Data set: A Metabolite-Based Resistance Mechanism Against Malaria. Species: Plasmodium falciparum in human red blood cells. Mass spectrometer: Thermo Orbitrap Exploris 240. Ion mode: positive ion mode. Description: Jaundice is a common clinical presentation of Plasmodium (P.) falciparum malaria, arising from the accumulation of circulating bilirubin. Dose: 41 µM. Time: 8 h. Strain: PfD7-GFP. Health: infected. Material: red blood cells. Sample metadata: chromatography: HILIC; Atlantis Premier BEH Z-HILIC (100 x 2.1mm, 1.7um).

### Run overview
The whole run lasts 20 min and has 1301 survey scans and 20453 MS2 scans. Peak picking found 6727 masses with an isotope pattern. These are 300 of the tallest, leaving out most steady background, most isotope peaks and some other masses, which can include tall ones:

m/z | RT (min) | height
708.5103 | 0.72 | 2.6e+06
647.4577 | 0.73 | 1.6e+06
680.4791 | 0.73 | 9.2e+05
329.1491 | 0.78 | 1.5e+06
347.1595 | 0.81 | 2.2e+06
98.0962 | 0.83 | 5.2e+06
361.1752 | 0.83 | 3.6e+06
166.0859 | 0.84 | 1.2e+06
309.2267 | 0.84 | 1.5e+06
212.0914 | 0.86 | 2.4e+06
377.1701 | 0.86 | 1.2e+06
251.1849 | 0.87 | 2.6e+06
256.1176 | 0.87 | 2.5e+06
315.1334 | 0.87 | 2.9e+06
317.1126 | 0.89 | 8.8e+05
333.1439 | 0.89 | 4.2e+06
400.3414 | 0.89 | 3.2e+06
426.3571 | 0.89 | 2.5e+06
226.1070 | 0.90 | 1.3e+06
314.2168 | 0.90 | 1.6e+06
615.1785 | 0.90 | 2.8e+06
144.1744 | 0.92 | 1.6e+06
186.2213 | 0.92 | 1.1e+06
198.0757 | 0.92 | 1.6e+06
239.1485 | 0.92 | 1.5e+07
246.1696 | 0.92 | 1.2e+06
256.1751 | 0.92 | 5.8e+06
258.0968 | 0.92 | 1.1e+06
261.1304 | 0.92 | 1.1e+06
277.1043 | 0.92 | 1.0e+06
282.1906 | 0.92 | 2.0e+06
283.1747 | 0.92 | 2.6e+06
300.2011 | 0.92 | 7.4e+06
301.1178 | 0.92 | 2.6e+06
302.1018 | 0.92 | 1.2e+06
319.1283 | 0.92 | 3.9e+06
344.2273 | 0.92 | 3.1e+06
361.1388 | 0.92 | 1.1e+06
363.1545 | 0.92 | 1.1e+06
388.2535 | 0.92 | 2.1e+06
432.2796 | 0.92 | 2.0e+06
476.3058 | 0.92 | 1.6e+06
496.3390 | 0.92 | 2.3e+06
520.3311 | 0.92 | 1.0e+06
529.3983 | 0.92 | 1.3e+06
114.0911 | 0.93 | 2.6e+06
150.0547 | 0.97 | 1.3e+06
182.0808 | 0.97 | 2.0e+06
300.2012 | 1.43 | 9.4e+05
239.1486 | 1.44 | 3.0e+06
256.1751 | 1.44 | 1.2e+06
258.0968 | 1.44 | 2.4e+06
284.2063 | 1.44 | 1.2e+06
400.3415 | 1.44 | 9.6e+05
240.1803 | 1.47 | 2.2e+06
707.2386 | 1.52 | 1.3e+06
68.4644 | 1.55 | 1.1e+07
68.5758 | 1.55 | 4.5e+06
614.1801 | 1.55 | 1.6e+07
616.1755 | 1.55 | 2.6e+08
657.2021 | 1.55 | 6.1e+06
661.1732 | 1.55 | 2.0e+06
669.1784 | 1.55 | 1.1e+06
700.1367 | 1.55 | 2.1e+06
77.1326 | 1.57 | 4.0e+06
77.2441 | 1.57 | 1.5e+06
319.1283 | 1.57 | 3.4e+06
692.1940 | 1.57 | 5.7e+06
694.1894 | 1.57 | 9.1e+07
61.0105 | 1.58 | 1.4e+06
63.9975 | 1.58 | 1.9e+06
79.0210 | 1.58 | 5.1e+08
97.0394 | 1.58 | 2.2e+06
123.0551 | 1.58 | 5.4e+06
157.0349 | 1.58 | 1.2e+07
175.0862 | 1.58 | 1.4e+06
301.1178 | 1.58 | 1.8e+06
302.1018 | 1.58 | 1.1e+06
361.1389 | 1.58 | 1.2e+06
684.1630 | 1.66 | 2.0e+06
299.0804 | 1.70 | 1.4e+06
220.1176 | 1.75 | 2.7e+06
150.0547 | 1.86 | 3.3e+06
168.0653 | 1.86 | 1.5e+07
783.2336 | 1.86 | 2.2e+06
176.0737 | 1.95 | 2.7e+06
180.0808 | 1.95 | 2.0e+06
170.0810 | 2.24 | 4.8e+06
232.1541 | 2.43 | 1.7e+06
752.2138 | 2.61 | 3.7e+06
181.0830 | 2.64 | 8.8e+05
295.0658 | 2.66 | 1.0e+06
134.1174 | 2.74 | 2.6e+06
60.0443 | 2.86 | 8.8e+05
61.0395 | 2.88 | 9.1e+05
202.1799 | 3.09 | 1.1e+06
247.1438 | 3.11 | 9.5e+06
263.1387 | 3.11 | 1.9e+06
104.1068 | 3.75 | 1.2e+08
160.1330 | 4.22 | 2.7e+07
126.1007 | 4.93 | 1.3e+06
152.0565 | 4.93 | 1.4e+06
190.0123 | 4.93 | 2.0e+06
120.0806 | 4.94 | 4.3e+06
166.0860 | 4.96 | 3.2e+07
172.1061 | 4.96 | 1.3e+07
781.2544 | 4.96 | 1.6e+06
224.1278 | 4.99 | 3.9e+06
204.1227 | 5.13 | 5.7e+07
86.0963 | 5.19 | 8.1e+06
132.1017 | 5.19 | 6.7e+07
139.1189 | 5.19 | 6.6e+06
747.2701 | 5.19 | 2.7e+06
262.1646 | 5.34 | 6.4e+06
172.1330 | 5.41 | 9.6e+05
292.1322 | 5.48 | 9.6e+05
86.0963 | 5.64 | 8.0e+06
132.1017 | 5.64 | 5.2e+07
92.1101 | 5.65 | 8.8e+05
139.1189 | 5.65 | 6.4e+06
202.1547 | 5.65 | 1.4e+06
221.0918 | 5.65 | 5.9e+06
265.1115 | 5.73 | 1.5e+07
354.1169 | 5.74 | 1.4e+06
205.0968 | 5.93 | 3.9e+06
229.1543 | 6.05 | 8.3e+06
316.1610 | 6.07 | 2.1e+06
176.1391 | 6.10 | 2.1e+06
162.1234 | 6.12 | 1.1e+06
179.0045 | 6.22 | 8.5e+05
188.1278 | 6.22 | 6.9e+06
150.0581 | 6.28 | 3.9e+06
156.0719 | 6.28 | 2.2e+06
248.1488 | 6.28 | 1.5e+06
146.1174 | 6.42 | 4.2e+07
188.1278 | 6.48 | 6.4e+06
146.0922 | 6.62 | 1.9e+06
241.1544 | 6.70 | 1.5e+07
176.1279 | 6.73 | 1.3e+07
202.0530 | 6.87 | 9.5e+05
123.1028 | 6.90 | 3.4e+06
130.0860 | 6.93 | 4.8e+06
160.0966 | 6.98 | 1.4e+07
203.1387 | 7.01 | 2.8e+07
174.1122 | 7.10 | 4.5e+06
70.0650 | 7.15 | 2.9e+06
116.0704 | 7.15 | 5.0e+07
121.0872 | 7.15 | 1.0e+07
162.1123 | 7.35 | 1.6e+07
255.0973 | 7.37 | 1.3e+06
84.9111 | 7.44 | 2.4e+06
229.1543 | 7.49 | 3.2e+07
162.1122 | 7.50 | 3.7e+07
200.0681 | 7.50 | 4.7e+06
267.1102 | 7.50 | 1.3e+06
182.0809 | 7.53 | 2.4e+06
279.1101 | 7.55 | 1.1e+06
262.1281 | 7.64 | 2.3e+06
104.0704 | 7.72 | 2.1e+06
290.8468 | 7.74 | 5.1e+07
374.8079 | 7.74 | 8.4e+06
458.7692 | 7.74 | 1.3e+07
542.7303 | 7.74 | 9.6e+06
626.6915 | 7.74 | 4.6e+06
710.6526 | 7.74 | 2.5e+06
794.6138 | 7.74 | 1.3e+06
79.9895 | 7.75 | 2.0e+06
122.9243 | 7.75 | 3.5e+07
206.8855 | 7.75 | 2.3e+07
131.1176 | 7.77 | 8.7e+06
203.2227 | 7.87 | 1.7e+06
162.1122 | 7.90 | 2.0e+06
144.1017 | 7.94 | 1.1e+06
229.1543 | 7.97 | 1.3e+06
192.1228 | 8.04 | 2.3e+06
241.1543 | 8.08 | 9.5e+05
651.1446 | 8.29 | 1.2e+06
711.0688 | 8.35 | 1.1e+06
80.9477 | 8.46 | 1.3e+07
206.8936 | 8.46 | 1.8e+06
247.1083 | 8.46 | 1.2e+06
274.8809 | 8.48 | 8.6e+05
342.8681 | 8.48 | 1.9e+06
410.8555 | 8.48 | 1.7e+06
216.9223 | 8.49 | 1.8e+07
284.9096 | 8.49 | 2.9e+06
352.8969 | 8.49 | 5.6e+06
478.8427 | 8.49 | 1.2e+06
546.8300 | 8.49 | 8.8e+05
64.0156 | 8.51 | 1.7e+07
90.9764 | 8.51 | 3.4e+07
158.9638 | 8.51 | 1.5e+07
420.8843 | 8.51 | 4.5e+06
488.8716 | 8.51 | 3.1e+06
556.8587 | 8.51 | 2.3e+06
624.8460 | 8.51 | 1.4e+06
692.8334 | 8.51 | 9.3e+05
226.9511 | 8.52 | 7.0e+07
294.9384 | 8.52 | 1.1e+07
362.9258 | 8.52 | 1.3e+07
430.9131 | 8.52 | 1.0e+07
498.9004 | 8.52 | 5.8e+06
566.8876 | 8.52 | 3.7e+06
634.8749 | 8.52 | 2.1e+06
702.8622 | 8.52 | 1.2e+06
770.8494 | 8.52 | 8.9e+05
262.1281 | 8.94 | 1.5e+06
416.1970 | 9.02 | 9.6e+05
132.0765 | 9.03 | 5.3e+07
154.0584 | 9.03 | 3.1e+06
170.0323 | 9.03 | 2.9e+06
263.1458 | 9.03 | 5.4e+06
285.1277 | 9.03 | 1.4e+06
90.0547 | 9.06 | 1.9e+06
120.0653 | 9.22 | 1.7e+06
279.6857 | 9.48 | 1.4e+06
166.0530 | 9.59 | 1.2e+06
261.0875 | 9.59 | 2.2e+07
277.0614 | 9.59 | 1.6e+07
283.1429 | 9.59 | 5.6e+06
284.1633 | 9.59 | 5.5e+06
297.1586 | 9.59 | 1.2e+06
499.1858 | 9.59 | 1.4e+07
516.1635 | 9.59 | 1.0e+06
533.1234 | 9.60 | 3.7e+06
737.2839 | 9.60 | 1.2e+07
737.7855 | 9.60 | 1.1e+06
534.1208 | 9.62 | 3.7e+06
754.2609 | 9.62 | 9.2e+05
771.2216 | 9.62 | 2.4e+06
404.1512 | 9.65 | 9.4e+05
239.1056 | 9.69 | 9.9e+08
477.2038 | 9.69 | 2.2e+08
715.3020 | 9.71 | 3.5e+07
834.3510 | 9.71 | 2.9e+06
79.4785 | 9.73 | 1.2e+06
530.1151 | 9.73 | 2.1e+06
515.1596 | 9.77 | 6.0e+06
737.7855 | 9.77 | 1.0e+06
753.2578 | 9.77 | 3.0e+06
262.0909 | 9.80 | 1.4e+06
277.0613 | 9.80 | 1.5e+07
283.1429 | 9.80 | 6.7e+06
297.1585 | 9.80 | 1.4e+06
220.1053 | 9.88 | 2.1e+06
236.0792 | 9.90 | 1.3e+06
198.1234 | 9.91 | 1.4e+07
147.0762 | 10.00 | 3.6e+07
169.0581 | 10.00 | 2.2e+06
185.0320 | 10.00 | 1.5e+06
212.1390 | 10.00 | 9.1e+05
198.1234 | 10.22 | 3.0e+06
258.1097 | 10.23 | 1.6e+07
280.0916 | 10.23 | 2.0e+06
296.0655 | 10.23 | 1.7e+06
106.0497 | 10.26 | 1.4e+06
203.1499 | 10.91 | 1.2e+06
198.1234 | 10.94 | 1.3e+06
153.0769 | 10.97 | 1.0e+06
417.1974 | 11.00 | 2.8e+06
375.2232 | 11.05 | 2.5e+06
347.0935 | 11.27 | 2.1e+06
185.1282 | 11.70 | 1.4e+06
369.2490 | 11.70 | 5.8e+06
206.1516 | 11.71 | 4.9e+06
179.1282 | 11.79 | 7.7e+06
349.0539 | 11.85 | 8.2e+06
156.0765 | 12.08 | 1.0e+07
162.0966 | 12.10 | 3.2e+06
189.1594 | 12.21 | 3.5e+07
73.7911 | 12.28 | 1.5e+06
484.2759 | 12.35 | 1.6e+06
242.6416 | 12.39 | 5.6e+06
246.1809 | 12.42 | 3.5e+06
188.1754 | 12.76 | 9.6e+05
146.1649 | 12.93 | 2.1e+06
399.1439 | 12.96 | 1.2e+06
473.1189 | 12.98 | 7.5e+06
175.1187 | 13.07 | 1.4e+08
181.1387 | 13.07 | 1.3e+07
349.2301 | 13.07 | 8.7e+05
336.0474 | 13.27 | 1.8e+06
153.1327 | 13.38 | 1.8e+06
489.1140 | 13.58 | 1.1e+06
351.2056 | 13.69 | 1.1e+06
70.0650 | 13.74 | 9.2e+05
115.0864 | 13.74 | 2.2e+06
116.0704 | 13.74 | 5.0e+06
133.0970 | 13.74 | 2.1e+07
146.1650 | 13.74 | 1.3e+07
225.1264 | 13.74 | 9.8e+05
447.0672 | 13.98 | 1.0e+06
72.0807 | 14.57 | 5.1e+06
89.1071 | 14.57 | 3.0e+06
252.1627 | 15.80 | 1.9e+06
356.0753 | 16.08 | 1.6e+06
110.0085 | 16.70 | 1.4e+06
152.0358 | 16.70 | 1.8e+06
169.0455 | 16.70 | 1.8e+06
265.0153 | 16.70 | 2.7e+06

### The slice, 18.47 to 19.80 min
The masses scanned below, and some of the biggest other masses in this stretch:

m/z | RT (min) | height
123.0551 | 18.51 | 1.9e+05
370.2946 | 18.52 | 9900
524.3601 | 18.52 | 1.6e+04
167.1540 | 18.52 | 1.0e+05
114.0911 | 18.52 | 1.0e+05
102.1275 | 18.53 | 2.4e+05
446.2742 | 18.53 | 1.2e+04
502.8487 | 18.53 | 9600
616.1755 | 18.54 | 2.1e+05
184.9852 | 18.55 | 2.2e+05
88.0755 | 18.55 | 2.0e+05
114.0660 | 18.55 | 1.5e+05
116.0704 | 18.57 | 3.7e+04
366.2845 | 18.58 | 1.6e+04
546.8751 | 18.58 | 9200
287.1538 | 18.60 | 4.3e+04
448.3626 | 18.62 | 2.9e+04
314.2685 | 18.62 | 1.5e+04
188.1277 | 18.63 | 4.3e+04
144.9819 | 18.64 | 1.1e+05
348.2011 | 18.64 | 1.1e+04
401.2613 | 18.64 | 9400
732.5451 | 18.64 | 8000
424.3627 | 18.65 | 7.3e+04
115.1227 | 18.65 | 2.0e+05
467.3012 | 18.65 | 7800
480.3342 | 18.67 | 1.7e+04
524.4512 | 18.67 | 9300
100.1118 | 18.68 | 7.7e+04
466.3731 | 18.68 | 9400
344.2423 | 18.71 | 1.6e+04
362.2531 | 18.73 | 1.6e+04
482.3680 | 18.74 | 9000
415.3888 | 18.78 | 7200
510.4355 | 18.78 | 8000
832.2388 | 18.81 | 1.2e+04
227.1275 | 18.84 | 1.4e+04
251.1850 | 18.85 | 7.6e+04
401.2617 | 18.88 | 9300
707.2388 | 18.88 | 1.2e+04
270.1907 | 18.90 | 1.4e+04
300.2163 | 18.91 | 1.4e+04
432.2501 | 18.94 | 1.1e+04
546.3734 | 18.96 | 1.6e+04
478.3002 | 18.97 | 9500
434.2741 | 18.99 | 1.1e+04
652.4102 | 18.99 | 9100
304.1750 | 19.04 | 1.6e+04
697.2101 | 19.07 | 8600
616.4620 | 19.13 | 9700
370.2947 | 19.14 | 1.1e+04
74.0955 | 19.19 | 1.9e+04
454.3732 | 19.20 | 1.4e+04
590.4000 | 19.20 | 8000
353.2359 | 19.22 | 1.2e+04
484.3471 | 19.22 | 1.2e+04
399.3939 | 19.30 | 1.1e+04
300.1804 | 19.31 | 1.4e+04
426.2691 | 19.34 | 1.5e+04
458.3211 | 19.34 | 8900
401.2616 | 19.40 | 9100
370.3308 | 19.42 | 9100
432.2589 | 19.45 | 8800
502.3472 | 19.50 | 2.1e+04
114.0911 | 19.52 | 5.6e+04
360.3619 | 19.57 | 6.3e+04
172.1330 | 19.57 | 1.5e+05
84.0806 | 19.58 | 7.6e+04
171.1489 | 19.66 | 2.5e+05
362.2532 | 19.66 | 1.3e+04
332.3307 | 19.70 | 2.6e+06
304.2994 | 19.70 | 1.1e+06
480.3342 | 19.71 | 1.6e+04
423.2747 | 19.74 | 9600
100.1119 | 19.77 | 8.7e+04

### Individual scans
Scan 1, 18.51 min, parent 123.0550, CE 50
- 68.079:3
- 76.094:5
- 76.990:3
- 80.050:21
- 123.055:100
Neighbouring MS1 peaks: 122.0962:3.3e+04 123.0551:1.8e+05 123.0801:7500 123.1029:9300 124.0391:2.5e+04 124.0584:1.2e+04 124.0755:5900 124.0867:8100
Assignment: Ion C6H7N2O+, likely [M+H]+ of C6H6N2O; structure open.
Peak assignments: 123.055 = precursor; 80.050 = C5H6N+ (loss of HNCO)
Ranked candidates for C6H6N2O [M+H]+: 0.43 Nicotinamide, NC(=O)c1cccnc1; 0.07 Isonicotinamide, NC(=O)c1ccncc1; 0.04 4H-pyrrolo[1,2-e][1,2,5]oxadiazine, C1=NOc2cccn2C1; 0.46 something else

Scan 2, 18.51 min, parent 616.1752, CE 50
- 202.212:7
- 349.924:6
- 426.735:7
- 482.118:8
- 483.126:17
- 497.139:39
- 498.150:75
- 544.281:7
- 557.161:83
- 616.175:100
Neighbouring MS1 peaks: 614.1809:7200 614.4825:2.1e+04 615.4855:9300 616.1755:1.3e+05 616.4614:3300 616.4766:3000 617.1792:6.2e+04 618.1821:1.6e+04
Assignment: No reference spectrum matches. Candidate ion formulas, none certain: C40H26NO6+, score 0.18.

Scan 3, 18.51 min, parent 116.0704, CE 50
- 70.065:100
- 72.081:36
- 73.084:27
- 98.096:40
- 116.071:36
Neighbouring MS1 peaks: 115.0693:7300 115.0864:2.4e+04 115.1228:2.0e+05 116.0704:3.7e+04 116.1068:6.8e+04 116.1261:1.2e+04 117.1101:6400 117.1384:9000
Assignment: Ion C5H10NO2+, likely [M+H]+ of C5H9NO2; structure open. Class: Carboxylic acids and derivatives. The spectrum may be mixed.
Peak assignments: 116.071 = precursor; 72.081 = C4H10N+ (loss of CO2); 70.065 = C4H8N+ (loss of CH2O2)
Ranked candidates for C5H9NO2 [M+H]+: 0.34 Proline, O=C(O)C1CCCN1; 0.66 something else

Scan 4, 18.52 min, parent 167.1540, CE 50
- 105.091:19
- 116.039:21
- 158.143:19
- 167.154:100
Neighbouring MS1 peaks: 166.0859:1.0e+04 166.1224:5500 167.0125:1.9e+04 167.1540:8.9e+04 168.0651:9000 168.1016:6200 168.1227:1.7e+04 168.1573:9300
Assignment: Best ion formula, uncertain: C10H19N2+.

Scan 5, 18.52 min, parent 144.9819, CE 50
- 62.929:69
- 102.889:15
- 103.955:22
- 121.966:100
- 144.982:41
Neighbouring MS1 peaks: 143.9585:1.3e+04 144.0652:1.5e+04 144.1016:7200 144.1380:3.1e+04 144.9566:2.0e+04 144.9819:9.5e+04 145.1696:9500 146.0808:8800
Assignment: Reads as inorganic or metal-containing ion.

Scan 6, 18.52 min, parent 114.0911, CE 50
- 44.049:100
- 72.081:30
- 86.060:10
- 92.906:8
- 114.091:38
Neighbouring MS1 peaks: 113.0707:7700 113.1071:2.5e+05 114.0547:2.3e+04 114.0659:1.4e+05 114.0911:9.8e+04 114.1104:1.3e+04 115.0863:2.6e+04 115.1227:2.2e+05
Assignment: Ion C6H12NO+, likely [M+H]+ of C6H11NO; structure open. The spectrum may be mixed.
Peak assignments: 114.091 = precursor; 86.060 = C4H8NO+ (loss of C2H4); 72.081 = C4H10N+ (loss of C2H2O); 44.049 = C2H6N+ (loss of C4H6O)
Ranked candidates for C6H11NO [M+H]+: 0.15 N-cyclopropyl-N-methylacetamide, CC(=O)N(C)C1CC1; 0.06 N-acetylpyrrolidine, CC(=O)N1CCCC1; 0.79 something else

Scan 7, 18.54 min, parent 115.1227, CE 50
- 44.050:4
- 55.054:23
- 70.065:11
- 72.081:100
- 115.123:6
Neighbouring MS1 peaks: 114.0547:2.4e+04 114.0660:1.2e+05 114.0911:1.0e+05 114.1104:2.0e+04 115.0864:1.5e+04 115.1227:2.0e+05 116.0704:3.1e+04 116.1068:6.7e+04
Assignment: Ion C6H15N2+, likely [M+H]+ of C6H14N2; structure open.
Peak assignments: 115.123 = precursor; 72.081 = C4H10N+ (loss of C2H5N); 70.065 = C4H8N+ (loss of C2H7N); 55.054 = C4H7+ (loss of C2H8N2)
Ranked candidates for C6H14N2 [M+H]+: 0.05 2,4,5-trimethylimidazolidine, CC1NC(C)C(C)N1; 0.04 2-methyl-1,3-diazepane, CC1NCCCCN1; 0.04 N'-ethenylbutane-1,4-diamine, C=CNCCCCN; 0.03 2-(aziridin-1-yl)-2-methylpropan-1-amine, CC(C)(CN)N1CC1; 0.84 something else

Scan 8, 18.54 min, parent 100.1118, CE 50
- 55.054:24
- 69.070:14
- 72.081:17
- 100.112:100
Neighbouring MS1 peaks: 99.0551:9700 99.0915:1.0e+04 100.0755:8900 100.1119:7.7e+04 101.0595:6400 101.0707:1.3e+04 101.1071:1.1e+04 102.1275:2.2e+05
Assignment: Ion C6H14N+, likely [M+H]+ of C6H13N; structure open.
Peak assignments: 100.112 = precursor; 72.081 = C4H10N+ (loss of C2H4); 69.070 = C5H9+ (loss of CH5N); 55.054 = C4H7+ (loss of C2H7N)
Ranked candidates for C6H13N [M+H]+: 0.10 1,2,2-trimethylazetidine, CN1CCC1(C)C; 0.05 3-ethyl-2-methylazetidine, CCC1CNC1C; 0.04 Hexamethyleneimine, C1CCCNCC1; 0.81 something else

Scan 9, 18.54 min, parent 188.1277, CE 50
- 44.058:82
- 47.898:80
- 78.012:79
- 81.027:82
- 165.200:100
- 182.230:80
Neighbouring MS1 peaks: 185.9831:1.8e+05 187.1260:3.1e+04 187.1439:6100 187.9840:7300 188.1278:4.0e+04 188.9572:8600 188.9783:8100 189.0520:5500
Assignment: Best ion formula, uncertain: C9H18NO3+. This scan alone may not settle the call. Some main peaks are unassigned, so the spectrum may be mixed.

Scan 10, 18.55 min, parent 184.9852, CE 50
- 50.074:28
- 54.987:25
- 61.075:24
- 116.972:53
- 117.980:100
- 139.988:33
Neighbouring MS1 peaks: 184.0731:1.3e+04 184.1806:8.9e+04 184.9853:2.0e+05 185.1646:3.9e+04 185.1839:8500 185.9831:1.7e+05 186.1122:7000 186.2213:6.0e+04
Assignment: Reads as inorganic or metal-containing ion.

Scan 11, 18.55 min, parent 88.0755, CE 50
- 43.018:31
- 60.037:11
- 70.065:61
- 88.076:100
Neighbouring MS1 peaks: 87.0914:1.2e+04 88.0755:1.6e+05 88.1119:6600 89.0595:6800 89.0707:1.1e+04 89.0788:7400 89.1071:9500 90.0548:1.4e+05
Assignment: Ion C4H10NO+, likely [M+H]+ of C4H9NO; structure open.
Peak assignments: 88.076 = precursor; 70.065 = C4H8N+ (loss of H2O); 43.018 = C2H3O+ (loss of C2H7N)
Ranked candidates for C4H9NO [M+H]+: 0.11 3-aminobut-3-en-2-ol, C=C(N)C(C)O; 0.06 2-(1-Aziridinyl)ethanol, OCCN1CC1; 0.04 (1-methylaziridin-2-yl)methanol, CN1CC1CO; 0.79 something else

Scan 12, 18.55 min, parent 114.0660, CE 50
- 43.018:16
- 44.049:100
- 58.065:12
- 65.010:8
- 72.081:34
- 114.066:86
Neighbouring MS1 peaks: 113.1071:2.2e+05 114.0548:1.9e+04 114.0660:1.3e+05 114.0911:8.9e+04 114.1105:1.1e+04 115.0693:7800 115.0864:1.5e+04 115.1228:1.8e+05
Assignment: Ion C4H8N3O+, likely [M+H]+ of C4H7N3O; structure open.
Peak assignments: 114.066 = precursor; 58.065 = C3H8N+ (loss of CN2O); 44.049 = C2H6N+ (loss of C2H2N2O); 43.018 = C2H3O+ (loss of C2H5N3)
Ranked candidates for C4H7N3O [M+H]+: 0.34 Creatinine, CN1CC(=O)NC1=N; 0.66 something else

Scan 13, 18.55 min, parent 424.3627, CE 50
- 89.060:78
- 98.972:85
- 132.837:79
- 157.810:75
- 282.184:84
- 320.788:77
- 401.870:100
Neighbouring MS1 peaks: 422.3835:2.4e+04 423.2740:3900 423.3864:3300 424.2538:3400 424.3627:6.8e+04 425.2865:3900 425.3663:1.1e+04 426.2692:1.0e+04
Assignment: Best ion formula, uncertain: C22H50NO6+. This scan alone may not settle the call. Some main peaks are unassigned, so the spectrum may be mixed.

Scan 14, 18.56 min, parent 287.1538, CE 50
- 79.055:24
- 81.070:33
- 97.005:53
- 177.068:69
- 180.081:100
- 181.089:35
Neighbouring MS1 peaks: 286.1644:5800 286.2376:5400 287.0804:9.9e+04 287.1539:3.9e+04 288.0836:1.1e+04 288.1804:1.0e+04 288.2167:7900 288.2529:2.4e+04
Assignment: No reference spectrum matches. No confident formula. The spectrum may be mixed.

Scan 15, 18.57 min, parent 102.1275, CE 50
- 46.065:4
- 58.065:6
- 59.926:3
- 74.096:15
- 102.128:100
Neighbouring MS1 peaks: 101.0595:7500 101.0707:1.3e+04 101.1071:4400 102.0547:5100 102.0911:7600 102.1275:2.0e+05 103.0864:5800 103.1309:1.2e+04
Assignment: Likely Triethylamine, CCN(CC)CC (C6H15N, [M+H]+). Class: Organonitrogen compounds.
Peak assignments: 102.128 = precursor; 74.096 = C4H12N+ (loss of C2H4); 58.065 = C3H8N+ (loss of C3H8); 46.065 = C2H8N+ (loss of C4H8)
Ranked candidates for C6H15N [M+H]+: 0.71 Triethylamine, CCN(CC)CC; 0.29 something else

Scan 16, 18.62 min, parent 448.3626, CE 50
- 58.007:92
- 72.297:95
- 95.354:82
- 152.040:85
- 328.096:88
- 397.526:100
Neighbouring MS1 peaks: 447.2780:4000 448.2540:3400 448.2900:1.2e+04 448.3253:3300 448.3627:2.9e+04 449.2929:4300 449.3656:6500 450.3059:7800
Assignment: Best ion formula, uncertain: C24H50NO6+. Some main peaks are unassigned, so the spectrum may be mixed.

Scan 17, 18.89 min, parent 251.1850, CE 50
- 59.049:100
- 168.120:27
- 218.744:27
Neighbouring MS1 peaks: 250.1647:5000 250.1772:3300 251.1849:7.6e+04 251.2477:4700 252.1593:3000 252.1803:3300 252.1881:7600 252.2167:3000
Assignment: Ion formula C12H27O5+; adduct and structure open.
Peak assignments: 59.049 = C3H7O+
Ranked candidates for C12H26O5 [M+H]+: 0.37 Tetrapropylene glycol, CC(O)COC(C)COC(C)COC(C)CO; 0.63 something else

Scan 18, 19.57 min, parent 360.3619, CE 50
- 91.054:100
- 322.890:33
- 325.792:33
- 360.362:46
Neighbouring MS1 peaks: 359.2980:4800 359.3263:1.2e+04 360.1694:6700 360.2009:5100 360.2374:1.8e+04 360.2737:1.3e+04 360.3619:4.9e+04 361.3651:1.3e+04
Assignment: Ion formula C25H46N+; adduct and structure open. Class: Benzene and substituted derivatives.
Peak assignments: 360.362 = precursor; 91.054 = C7H7+

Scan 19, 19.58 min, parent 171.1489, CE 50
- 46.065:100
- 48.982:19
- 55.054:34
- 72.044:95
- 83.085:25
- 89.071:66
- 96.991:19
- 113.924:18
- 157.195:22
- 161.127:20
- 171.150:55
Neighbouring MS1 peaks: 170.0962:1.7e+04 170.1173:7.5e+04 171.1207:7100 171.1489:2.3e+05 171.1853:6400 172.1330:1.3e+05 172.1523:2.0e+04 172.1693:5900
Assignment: Best structure, with high confidence: 3-Cyclohexyl-1,1-dimethylurea, CN(C)C(=O)NC1CCCCC1 (C9H18N2O, [M+H]+). Class: Organic carbonic acids and derivatives.
Peak assignments: 171.150 = precursor; 89.071 = C3H9N2O+ (loss of C6H10); 83.085 = C6H11+ (loss of C3H8N2O); 72.044 = C3H6NO+ (loss of C6H13N); 55.054 = C4H7+; 46.065 = C2H8N+
Ranked candidates for C9H18N2O [M+H]+: 0.90 3-Cyclohexyl-1,1-dimethylurea, CN(C)C(=O)NC1CCCCC1; 0.10 something else

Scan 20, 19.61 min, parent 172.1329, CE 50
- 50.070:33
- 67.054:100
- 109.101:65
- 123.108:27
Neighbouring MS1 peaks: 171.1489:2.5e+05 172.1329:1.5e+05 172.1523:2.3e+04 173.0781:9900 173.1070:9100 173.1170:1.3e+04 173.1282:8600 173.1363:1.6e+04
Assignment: Ion formula C9H18NO2+; adduct and structure open.
Peak assignments: 109.101 = C8H13+ (loss of CH5NO2); 67.054 = C5H7+

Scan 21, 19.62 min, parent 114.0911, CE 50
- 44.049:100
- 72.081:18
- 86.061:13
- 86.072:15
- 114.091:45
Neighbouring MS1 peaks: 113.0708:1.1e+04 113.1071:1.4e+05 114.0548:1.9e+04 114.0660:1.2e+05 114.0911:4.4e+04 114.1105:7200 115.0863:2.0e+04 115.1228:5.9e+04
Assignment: Ion formula C6H12NO+; adduct and structure open.
Peak assignments: 114.091 = precursor; 86.061 = C4H8NO+ (loss of C2H4); 72.081 = C4H10N+ (loss of C2H2O); 44.049 = C2H6N+ (loss of C4H6O)

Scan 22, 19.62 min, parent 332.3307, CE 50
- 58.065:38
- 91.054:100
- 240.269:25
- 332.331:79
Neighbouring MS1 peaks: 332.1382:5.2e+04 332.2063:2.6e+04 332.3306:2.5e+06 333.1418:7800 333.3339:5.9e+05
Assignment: [M]+ of C23H42N: Benzyl-dimethyl-tetradecylammonium, CCCCCCCCCCCCCC[N+](C)(C)Cc1ccccc1, or an isomer much like it. Class: Benzene and substituted derivatives.
Peak assignments: 332.331 = precursor; 240.269 = C16H34N+ (loss of C7H8); 91.054 = C7H7+; 58.065 = C3H8N+

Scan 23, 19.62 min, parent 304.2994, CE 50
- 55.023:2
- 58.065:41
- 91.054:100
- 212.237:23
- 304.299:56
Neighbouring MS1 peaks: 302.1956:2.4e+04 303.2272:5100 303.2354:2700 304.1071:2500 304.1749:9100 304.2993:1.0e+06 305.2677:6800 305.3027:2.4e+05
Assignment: [M]+ of C21H38N: Benzododecinium, CCCCCCCCCCCC[N+](C)(C)Cc1ccccc1, or an isomer much like it. Class: Benzene and substituted derivatives.
Peak assignments: 304.299 = precursor; 212.237 = C14H30N+ (loss of C7H8); 91.054 = C7H7+; 58.065 = C3H8N+

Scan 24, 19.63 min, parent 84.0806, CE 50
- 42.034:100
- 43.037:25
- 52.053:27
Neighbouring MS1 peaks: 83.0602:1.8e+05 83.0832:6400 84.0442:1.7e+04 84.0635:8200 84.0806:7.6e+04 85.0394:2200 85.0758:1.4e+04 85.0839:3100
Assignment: Ion formula C5H10N+; adduct and structure open. Possibly formed in the source.
Peak assignments: 42.034 = C2H4N+ (loss of C3H6)

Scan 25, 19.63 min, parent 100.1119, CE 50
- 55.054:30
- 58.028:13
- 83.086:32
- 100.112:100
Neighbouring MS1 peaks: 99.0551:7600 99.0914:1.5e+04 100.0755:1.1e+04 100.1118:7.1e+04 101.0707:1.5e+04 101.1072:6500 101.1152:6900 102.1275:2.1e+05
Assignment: Ion formula C6H14N+; adduct and structure open.
Peak assignments: 100.112 = precursor; 83.086 = C6H11+ (loss of NH3); 55.054 = C4H7+ (loss of C2H7N)

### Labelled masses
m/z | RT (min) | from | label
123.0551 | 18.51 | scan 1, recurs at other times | probably C6H6N2O [M+H]+ (perhaps background, or a peak's tail)
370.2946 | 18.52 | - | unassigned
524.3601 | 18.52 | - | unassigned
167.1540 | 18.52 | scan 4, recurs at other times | tentatively C10H19N2+ (perhaps background, or a peak's tail)
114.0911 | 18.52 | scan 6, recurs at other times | probably C6H11NO [M+H]+ (the spectrum may be mixed) (perhaps background, or a peak's tail)
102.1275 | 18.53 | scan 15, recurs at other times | likely Triethylamine, C6H15N [M+H]+, usually a lab contaminant (perhaps background, or a peak's tail)
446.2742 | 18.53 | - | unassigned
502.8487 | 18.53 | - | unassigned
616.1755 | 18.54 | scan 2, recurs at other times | unassigned (perhaps background, or a peak's tail)
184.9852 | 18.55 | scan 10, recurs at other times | probably an inorganic or metal-containing ion (perhaps background, or a peak's tail)
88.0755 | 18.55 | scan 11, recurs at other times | probably C4H9NO [M+H]+ (perhaps background, or a peak's tail)
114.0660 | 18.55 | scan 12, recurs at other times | probably C4H7N3O [M+H]+ (perhaps background, or a peak's tail)
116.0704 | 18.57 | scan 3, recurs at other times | probably C5H9NO2 [M+H]+ (the spectrum may be mixed) (perhaps background, or a peak's tail)
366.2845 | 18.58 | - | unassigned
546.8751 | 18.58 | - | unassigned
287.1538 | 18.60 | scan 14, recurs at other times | unassigned (perhaps background, or a peak's tail)
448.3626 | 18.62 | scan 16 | tentatively C24H50NO6+ (the spectrum may be mixed)
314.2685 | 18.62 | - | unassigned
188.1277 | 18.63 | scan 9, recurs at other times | tentatively C9H18NO3+ (the spectrum may be mixed) (perhaps background, or a peak's tail)
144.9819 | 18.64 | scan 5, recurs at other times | probably an inorganic or metal-containing ion (perhaps background, or a peak's tail)
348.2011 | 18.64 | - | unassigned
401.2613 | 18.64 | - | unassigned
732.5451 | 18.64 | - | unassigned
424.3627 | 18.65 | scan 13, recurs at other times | tentatively C22H50NO6+ (the spectrum may be mixed) (perhaps background, or a peak's tail)
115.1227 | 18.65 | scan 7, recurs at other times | probably C6H14N2 [M+H]+ (perhaps background, or a peak's tail)
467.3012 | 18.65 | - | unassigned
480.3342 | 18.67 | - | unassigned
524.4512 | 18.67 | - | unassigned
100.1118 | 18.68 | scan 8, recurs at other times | probably C6H13N [M+H]+ (perhaps background, or a peak's tail)
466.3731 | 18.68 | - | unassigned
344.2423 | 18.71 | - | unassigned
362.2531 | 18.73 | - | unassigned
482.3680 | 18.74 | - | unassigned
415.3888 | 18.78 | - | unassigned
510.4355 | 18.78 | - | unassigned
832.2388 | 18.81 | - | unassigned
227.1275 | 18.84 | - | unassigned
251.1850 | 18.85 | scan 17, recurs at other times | C12H27O5+ (perhaps background, or a peak's tail)
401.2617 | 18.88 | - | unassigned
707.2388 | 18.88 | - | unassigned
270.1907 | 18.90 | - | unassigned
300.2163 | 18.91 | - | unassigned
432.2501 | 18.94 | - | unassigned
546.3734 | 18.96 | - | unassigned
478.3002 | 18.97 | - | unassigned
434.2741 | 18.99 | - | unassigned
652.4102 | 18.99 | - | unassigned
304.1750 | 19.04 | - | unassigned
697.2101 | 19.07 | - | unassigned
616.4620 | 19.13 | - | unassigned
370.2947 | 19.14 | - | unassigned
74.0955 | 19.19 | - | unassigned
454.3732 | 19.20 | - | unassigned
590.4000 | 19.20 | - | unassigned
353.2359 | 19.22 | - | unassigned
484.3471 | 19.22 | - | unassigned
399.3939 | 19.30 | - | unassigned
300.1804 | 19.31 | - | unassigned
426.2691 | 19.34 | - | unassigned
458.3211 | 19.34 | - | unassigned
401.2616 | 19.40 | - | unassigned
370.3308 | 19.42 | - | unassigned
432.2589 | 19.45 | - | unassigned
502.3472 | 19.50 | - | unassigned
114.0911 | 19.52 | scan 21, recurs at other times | C6H12NO+ (perhaps background, or a peak's tail)
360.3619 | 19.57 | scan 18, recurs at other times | C25H46N+ (perhaps background, or a peak's tail)
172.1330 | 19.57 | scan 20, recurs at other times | C9H18NO2+ (perhaps background, or a peak's tail)
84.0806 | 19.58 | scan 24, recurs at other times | C5H10N+ (perhaps background, or a peak's tail)
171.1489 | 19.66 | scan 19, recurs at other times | 3-Cyclohexyl-1,1-dimethylurea, C9H18N2O [M+H]+ (perhaps background, or a peak's tail)
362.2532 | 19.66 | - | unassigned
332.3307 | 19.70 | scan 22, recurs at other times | Benzyl-dimethyl-tetradecylammonium or an isomer, C23H42N [M]+, usually a lab contaminant (perhaps background, or a peak's tail)
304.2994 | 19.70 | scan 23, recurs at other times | Benzododecinium or an isomer, C21H38N [M]+, usually a lab contaminant (perhaps background, or a peak's tail)
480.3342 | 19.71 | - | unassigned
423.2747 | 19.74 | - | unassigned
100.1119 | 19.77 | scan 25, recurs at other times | C6H14N+ (perhaps background, or a peak's tail)